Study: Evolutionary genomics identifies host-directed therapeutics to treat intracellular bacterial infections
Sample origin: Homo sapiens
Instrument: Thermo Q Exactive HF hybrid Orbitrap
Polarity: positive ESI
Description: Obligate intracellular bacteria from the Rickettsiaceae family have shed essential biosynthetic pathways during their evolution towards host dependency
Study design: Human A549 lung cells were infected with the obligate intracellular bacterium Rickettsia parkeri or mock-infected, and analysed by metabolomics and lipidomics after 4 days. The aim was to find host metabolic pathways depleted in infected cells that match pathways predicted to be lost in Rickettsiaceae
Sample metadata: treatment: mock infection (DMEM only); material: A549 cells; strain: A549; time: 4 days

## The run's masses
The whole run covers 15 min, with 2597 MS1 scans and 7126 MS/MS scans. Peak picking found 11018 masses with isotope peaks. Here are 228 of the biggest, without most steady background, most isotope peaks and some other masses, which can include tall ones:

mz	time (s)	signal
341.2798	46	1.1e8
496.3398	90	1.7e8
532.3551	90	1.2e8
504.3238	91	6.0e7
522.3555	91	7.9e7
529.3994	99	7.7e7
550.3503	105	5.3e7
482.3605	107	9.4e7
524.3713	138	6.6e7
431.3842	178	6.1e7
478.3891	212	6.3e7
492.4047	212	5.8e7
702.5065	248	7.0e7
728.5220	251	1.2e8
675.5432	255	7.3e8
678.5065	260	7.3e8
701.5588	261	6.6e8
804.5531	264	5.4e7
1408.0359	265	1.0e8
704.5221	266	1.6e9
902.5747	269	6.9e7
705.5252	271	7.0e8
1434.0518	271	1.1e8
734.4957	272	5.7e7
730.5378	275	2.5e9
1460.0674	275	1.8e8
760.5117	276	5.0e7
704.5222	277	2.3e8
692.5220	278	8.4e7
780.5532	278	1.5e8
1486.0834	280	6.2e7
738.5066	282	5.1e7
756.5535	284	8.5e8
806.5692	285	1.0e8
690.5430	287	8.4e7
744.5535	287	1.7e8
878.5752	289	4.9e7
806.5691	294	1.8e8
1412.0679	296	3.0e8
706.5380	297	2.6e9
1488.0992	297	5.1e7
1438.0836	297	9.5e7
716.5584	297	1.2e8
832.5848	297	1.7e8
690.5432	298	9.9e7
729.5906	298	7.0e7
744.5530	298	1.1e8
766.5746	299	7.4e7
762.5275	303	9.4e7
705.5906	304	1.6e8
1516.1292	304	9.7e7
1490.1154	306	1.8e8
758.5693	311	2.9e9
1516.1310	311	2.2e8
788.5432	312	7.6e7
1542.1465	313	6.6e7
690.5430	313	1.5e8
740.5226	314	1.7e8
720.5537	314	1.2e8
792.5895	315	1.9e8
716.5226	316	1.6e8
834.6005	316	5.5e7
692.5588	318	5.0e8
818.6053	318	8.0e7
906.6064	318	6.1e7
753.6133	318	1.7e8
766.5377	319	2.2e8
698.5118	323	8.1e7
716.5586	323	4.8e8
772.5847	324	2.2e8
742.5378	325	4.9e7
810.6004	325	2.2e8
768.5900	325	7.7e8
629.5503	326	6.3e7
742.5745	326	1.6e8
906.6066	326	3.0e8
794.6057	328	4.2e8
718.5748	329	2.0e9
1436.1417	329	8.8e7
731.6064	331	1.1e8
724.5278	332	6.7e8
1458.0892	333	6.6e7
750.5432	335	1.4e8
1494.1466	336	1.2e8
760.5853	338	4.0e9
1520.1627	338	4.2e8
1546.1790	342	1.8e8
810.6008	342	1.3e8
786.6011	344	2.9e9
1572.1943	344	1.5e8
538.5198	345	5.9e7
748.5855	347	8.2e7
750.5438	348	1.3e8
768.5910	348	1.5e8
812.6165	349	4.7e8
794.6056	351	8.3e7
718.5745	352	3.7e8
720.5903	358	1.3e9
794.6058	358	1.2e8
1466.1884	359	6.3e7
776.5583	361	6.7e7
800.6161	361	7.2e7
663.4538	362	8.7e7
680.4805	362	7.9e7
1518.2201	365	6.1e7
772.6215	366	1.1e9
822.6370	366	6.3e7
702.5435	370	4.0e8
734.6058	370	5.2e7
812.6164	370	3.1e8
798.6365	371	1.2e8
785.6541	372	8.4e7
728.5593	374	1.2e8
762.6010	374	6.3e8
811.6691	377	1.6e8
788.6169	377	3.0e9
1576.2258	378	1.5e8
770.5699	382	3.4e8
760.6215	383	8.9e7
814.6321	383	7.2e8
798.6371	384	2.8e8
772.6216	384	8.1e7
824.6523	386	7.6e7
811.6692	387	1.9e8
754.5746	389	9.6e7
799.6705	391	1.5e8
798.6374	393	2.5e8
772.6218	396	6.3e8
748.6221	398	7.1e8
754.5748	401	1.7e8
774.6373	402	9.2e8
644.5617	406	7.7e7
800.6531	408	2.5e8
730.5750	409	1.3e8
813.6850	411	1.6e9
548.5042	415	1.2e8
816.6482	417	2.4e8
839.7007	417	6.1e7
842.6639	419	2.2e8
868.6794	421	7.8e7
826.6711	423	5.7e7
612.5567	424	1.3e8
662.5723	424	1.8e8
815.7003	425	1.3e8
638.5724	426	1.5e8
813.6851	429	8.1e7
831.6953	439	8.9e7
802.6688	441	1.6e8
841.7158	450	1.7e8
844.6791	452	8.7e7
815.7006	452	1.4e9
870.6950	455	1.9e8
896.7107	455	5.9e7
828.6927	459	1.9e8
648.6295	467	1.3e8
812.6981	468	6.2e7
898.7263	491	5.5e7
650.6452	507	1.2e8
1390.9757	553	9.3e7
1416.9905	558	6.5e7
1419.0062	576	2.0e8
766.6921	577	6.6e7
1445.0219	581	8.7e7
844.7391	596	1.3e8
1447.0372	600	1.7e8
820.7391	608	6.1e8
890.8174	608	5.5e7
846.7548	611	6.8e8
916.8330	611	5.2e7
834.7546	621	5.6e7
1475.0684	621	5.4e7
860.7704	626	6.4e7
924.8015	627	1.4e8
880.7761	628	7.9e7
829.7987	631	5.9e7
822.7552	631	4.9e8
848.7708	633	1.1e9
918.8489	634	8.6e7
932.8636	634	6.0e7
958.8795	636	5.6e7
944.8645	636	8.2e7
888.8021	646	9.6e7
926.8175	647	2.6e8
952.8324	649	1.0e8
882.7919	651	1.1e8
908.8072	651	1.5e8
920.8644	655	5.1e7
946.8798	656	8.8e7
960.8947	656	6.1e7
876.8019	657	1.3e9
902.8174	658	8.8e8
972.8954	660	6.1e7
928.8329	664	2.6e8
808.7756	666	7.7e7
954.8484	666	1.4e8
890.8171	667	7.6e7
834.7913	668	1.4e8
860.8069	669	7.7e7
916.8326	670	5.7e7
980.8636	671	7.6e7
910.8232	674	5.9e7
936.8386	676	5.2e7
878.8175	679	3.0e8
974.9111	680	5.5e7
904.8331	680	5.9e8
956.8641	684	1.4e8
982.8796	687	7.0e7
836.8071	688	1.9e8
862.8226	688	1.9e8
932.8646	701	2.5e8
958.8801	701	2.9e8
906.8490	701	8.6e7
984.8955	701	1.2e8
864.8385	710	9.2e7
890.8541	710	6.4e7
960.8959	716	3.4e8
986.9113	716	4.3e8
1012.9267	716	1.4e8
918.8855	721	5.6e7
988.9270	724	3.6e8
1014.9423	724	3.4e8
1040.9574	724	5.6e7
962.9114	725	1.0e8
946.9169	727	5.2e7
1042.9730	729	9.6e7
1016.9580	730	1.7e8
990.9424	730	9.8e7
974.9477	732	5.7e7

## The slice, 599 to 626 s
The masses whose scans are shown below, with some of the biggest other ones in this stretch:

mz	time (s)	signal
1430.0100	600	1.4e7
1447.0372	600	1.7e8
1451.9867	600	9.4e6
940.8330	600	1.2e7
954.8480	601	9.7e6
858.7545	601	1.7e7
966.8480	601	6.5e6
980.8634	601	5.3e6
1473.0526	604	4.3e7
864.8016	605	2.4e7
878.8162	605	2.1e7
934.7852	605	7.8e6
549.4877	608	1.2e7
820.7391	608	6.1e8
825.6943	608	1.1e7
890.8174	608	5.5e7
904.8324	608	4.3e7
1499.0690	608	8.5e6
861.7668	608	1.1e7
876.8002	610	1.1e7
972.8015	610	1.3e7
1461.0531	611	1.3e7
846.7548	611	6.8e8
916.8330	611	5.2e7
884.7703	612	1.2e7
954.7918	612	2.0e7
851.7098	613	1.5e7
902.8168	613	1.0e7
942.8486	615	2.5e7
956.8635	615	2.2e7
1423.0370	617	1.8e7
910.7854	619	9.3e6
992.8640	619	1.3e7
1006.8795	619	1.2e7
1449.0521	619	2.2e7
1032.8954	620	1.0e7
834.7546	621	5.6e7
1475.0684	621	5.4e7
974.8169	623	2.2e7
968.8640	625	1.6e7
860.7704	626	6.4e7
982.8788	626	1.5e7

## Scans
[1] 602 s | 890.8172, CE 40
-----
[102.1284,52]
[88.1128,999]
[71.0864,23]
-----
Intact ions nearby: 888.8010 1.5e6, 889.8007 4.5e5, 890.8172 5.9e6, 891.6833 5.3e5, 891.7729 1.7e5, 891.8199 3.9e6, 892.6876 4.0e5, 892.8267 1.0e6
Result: Tentative composition C56H108NO6+. (p = 0.89)

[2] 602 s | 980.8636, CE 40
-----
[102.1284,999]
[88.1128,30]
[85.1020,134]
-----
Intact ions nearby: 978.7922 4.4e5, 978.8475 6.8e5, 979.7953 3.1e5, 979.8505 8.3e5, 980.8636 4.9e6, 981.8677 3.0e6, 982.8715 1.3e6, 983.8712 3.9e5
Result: Tentative composition C63H114NO6+. (p = 0.81).
Assigned peaks:
85.1020 = C6H13+

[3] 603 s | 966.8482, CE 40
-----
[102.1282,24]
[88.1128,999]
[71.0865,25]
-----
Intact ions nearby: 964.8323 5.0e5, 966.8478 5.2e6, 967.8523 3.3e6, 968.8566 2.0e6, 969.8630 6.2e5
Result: Tentative composition C62H112NO6+. (p = 0.83)

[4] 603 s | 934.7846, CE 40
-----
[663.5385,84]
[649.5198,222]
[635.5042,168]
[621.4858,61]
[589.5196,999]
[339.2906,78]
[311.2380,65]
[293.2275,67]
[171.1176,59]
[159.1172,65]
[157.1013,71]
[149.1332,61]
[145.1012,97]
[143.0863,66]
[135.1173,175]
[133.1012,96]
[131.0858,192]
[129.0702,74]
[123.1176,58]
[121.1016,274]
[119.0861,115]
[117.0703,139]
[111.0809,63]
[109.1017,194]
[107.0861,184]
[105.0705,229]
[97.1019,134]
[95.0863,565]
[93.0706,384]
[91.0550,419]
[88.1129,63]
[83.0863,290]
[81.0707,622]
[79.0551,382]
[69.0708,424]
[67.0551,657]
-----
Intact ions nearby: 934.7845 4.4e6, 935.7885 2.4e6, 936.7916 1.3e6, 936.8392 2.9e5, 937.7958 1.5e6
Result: [M+NH4]+ of TG 57:8, C60H100O6 (rule-based lipid annotation).
Assigned peaks:
663.5385 = C44H71O4+
339.2906 = C21H39O3+
311.2380 = C22H31O+
293.2275 = C22H29+
171.1176 = C13H15+
159.1172 = C12H15+
157.1013 = C12H13+
149.1332 = C11H17+
145.1012 = C11H13+
143.0863 = C11H11+
135.1173 = C10H15+
133.1012 = C10H13+
131.0858 = C10H11+
129.0702 = C10H9+
123.1176 = C9H15+
121.1016 = C9H13+
119.0861 = C9H11+
117.0703 = C9H9+
111.0809 = C7H11O+
109.1017 = C8H13+
107.0861 = C8H11+
105.0705 = C8H9+
97.1019 = C7H13+
95.0863 = C7H11+
93.0706 = C7H9+
91.0550 = C7H7+
88.1129 = C5H14N+
83.0863 = C6H11+
81.0707 = C6H9+
79.0551 = C6H7+
69.0708 = C5H9+
67.0551 = C5H7+

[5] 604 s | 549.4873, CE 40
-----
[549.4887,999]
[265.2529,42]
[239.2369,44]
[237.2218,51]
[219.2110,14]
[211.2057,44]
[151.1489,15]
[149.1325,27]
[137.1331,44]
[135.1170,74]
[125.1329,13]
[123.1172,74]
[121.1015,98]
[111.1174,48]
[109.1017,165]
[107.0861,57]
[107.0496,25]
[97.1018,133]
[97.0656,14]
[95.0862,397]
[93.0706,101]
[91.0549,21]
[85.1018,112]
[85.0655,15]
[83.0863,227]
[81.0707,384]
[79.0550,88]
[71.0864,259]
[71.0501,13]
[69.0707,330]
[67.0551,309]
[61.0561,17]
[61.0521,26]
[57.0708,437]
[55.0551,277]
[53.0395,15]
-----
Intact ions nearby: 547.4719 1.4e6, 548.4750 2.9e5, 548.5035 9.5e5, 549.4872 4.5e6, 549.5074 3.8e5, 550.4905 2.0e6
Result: Composition C35H65O4+; not identified further. (p = 1.00). Likely class: Glycerolipids.
Assigned peaks:
549.4887 = precursor
237.2218 = C16H29O+
149.1325 = C11H17+
137.1331 = C10H17+
135.1170 = C10H15+
123.1172 = C9H15+
121.1015 = C9H13+
111.1174 = C8H15+
109.1017 = C8H13+
107.0861 = C8H11+
107.0496 = C7H7O+
97.1018 = C7H13+
95.0862 = C7H11+
93.0706 = C7H9+
91.0549 = C7H7+
85.1018 = C6H13+
83.0863 = C6H11+
81.0707 = C6H9+
79.0550 = C6H7+
71.0864 = C5H11+
69.0707 = C5H9+
67.0551 = C5H7+
57.0708 = C4H9+
55.0551 = C4H7+

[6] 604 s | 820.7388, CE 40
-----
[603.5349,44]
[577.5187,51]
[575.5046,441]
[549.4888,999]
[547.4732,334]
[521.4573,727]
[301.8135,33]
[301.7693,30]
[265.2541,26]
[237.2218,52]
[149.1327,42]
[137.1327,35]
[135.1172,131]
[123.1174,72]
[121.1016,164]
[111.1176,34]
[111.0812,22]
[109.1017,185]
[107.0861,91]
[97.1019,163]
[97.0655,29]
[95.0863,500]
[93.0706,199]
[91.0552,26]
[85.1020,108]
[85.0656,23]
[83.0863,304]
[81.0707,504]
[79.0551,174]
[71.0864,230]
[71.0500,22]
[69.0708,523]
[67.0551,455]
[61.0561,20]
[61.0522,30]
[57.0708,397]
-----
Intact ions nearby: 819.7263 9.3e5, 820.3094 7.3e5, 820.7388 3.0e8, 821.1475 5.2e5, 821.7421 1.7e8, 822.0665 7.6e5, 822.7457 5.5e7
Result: Lipid: TG 48:2 (C51H94O6, [M+NH4]+).
Assigned peaks:
237.2218 = C16H29O+
149.1327 = C11H17+
135.1172 = C10H15+
123.1174 = C9H15+
121.1016 = C9H13+
109.1017 = C8H13+
107.0861 = C8H11+
97.1019 = C7H13+
95.0863 = C7H11+
93.0706 = C7H9+
85.1020 = C6H13+
83.0863 = C6H11+
81.0707 = C6H9+
79.0551 = C6H7+
71.0864 = C5H11+
69.0708 = C5H9+
67.0551 = C5H7+
57.0708 = C4H9+

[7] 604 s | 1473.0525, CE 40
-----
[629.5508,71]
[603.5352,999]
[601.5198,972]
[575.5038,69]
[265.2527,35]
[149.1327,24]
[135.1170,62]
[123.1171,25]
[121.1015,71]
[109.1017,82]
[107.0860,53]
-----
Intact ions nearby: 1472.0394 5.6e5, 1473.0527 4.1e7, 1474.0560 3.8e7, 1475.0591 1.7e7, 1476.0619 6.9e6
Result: Composition C81H152NO17P2+; not identified further. Some main peaks are unassigned, so the spectrum may be mixed.

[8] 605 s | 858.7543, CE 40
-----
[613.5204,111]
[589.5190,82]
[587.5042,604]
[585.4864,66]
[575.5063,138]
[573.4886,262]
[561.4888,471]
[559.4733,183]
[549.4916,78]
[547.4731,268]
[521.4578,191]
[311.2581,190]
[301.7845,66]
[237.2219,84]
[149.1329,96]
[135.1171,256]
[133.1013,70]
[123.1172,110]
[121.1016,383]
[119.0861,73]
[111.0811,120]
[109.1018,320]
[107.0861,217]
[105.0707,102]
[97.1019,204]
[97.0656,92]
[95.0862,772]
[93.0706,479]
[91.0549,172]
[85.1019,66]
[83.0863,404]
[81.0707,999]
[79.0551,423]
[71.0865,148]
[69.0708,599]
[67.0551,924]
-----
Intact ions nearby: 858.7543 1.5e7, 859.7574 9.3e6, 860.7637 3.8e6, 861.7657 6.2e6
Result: Level 3: TG 51:4 | C54H96O6 | [M+NH4]+. Only the total of carbons and double bonds is known.
Assigned peaks:
575.5063 = C37H67O4+
549.4916 = C35H65O4+
237.2219 = C16H29O+
149.1329 = C11H17+
135.1171 = C10H15+
133.1013 = C10H13+
123.1172 = C9H15+
121.1016 = C9H13+
119.0861 = C9H11+
111.0811 = C7H11O+
109.1018 = C8H13+
107.0861 = C8H11+
105.0707 = C8H9+
97.1019 = C7H13+
97.0656 = C6H9O+
95.0862 = C7H11+
93.0706 = C7H9+
91.0549 = C7H7+
85.1019 = C6H13+
83.0863 = C6H11+
81.0707 = C6H9+
79.0551 = C6H7+
71.0865 = C5H11+
69.0708 = C5H9+
67.0551 = C5H7+

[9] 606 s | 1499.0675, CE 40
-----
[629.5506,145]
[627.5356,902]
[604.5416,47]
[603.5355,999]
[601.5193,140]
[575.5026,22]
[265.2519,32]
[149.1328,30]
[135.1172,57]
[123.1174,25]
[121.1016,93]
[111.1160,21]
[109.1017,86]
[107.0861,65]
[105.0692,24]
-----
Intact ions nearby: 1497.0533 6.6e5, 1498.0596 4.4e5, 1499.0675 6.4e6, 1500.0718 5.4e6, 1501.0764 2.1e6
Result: Composition C83H154NO17P2+; not identified further. Some main peaks are unassigned, so the spectrum may be mixed.

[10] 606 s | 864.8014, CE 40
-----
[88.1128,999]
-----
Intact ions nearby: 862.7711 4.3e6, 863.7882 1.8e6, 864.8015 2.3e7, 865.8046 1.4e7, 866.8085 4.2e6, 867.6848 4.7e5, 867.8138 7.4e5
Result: Tentative composition C54H106NO6+. (p = 0.79)

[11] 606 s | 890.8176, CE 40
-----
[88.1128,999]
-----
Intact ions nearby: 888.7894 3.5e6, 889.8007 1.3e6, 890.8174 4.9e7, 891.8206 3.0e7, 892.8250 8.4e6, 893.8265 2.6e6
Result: Tentative composition C56H108NO6+. (p = 0.90)

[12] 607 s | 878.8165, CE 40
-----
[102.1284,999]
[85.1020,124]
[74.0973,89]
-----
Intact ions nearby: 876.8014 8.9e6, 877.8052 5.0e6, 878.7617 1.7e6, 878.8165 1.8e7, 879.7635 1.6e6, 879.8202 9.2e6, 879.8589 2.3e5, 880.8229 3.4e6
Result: Tentative composition C55H108NO6+. (p = 0.76).
Assigned peaks:
85.1020 = C6H13+

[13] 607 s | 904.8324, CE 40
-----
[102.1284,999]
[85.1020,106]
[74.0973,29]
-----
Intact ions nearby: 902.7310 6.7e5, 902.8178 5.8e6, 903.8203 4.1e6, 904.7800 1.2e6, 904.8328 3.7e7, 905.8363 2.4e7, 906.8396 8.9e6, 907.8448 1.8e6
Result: Tentative composition C57H110NO6+. (p = 0.86).
Assigned peaks:
85.1020 = C6H13+

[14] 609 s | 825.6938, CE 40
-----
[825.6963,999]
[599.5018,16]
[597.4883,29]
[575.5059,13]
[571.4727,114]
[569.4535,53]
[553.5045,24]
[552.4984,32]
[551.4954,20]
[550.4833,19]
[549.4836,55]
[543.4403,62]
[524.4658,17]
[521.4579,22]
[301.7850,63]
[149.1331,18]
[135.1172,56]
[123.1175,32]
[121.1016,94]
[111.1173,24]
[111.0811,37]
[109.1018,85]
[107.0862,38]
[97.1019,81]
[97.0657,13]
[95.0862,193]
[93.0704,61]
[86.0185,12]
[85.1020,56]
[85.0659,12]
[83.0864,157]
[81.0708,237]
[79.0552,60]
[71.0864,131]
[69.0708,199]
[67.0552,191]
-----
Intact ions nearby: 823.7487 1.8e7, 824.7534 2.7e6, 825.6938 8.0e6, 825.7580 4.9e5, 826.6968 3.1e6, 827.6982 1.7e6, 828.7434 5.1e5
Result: Elutes with scan 6, and the two masses fit one molecule, C51H94O6, as [M+NH4]+ there and [M+Na]+ here. So this ion is probably C51H94NaO6+.
Assigned peaks:
825.6963 = precursor
597.4883 = C37H66NaO4+
571.4727 = C35H64NaO4+
543.4403 = C33H60NaO4+
149.1331 = C11H17+
135.1172 = C10H15+
123.1175 = C9H15+
121.1016 = C9H13+
111.1173 = C8H15+
111.0811 = C7H11O+
109.1018 = C8H13+
107.0862 = C8H11+
97.1019 = C7H13+
97.0657 = C6H9O+
95.0862 = C7H11+
93.0704 = C7H9+
85.1020 = C6H13+
85.0659 = C5H9O+
83.0864 = C6H11+
81.0708 = C6H9+
79.0552 = C6H7+
71.0864 = C5H11+
69.0708 = C5H9+
67.0552 = C5H7+

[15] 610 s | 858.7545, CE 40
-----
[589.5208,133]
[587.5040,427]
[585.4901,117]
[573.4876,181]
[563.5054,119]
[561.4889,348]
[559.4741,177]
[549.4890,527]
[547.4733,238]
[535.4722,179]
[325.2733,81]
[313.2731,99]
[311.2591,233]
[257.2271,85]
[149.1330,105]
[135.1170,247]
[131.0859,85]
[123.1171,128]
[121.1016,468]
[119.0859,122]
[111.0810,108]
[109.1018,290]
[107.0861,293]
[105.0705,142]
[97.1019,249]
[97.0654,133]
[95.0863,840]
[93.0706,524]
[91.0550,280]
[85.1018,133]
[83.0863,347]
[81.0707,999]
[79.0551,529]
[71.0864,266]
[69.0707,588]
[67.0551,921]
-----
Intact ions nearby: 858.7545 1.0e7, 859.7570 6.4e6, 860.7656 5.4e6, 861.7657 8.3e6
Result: triacylglycerol; TG 51:4; C54H96O6; [M+NH4]+. Sum composition; the individual chains are not resolved.
Assigned peaks:
589.5208 = C38H69O4+
585.4901 = C38H65O4+
563.5054 = C36H67O4+
559.4741 = C36H63O4+
311.2591 = C19H35O3+
257.2271 = C19H29+
149.1330 = C11H17+
135.1170 = C10H15+
131.0859 = C10H11+
123.1171 = C9H15+
121.1016 = C9H13+
119.0859 = C9H11+
111.0810 = C7H11O+
109.1018 = C8H13+
107.0861 = C8H11+
105.0705 = C8H9+
97.1019 = C7H13+
97.0654 = C6H9O+
95.0863 = C7H11+
93.0706 = C7H9+
91.0550 = C7H7+
85.1018 = C6H13+
83.0863 = C6H11+
81.0707 = C6H9+
79.0551 = C6H7+
71.0864 = C5H11+
69.0707 = C5H9+
67.0551 = C5H7+

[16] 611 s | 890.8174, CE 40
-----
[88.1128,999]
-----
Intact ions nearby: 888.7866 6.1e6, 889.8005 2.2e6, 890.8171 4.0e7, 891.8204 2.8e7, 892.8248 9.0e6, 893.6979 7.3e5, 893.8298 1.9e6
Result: Composition C56H108NO6+; not identified further. (p = 0.91)

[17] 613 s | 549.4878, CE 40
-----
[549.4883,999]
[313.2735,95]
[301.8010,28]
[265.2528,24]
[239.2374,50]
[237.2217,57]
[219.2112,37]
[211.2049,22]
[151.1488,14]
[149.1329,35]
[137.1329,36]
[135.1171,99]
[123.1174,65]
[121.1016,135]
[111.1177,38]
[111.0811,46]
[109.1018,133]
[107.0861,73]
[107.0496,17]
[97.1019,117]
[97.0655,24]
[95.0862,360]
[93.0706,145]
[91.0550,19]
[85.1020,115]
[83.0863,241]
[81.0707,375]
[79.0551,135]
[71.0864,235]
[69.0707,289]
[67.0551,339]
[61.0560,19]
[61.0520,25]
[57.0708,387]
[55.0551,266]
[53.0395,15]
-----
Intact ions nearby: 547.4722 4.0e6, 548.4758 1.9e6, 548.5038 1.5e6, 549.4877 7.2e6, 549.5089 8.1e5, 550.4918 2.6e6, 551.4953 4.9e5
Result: Composition C35H65O4+; not identified further. (p = 1.00). Likely class: Glycerolipids.
Assigned peaks:
549.4883 = precursor
219.2112 = C16H27+
149.1329 = C11H17+
137.1329 = C10H17+
135.1171 = C10H15+
123.1174 = C9H15+
121.1016 = C9H13+
111.1177 = C8H15+
111.0811 = C7H11O+
109.1018 = C8H13+
107.0861 = C8H11+
107.0496 = C7H7O+
97.1019 = C7H13+
97.0655 = C6H9O+
95.0862 = C7H11+
93.0706 = C7H9+
91.0550 = C7H7+
85.1020 = C6H13+
83.0863 = C6H11+
81.0707 = C6H9+
79.0551 = C6H7+
71.0864 = C5H11+
69.0707 = C5H9+
67.0551 = C5H7+
57.0708 = C4H9+
55.0551 = C4H7+

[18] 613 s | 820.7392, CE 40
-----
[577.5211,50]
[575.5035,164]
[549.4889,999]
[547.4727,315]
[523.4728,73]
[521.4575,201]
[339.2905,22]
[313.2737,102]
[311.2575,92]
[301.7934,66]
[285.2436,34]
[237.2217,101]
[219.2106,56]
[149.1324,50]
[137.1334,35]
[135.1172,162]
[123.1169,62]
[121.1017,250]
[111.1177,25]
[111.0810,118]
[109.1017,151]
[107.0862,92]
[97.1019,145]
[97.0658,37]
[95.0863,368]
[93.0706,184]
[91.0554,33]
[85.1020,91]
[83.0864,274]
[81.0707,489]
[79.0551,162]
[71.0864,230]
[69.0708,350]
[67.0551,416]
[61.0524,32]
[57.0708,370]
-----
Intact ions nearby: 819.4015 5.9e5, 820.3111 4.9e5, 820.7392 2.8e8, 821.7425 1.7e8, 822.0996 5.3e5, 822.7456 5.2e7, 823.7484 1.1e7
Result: Lipid: TG 48:2 (C51H94O6, [M+NH4]+).
Assigned peaks:
577.5211 = C37H69O4+
135.1172 = C10H15+
123.1169 = C9H15+
121.1017 = C9H13+
111.0810 = C7H11O+
109.1017 = C8H13+
107.0862 = C8H11+
97.1019 = C7H13+
95.0863 = C7H11+
93.0706 = C7H9+
85.1020 = C6H13+
83.0864 = C6H11+
81.0707 = C6H9+
79.0551 = C6H7+
71.0864 = C5H11+
69.0708 = C5H9+
67.0551 = C5H7+
57.0708 = C4H9+

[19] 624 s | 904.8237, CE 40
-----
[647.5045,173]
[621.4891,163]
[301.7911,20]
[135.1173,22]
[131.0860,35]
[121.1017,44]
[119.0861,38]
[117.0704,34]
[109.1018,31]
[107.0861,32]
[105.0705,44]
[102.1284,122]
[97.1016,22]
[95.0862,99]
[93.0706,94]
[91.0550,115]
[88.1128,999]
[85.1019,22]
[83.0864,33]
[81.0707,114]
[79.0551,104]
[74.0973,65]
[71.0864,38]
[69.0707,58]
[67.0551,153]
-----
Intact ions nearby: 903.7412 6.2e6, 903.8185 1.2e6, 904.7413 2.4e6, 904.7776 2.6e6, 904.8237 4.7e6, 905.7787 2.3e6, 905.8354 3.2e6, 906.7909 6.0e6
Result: Tentative composition C57H108NO6+. (p = 0.88) Likely class: Glycerolipids. What was isolated is the M+2 isotope of that ion. The spectrum may be mixed.

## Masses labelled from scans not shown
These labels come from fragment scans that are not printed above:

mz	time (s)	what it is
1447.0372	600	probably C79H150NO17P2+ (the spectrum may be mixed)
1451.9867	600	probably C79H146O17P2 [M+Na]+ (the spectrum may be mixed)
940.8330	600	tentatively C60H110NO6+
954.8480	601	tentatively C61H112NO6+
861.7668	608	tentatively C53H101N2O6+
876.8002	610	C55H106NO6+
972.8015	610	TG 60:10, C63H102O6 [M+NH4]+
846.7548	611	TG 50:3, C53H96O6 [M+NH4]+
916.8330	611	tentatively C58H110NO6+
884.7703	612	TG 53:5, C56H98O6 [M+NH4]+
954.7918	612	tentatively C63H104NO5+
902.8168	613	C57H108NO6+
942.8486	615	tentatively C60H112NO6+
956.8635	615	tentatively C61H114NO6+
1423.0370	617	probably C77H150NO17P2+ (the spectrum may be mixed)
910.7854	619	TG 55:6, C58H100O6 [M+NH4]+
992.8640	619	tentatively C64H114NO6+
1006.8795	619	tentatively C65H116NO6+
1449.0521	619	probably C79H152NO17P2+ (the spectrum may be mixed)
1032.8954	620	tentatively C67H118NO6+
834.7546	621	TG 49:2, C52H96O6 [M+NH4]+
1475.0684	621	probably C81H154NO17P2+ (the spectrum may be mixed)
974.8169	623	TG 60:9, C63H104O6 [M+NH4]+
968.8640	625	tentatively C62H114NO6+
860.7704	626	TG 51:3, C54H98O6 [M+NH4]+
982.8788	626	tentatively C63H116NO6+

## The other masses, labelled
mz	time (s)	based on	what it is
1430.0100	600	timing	probably [M+H]+ of the molecule that gives 1451.9867 (C79H146O17P2)
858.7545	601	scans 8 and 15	TG 51:4, C54H96O6 [M+NH4]+
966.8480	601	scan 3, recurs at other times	tentatively C62H112NO6+ (perhaps background, or a peak's tail)
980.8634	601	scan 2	tentatively C63H114NO6+
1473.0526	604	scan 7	probably C81H152NO17P2+ (the spectrum may be mixed)
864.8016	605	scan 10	tentatively C54H106NO6+
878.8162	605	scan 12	tentatively C55H108NO6+
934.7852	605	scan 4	TG 57:8, C60H100O6 [M+NH4]+
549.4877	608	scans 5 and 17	C35H65O4+
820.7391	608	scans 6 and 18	TG 48:2, C51H94O6 [M+NH4]+
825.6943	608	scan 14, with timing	probably [M+Na]+ of the molecule that gives 820.7391 (TG 48:2)
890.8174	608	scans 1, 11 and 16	tentatively C56H108NO6+
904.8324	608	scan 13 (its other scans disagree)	tentatively C57H110NO6+
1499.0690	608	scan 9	probably C83H154NO17P2+ (the spectrum may be mixed)
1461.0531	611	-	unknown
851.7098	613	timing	probably [M+Na]+ of the molecule that gives 846.7548 (TG 50:3)

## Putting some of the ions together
- At 600 s, 2 masses probably come from one molecule, C79H146O17P2: 1451.9867 [M+Na]+ and 1430.0100 [M+H]+.
- At 608 s, 2 masses probably come from one molecule, TG 48:2 (C51H94O6): 820.7391 [M+NH4]+ and 825.6943 [M+Na]+.
- At 611 s, 2 masses probably come from one molecule, TG 50:3 (C53H96O6): 846.7548 [M+NH4]+ and 851.7098 [M+Na]+.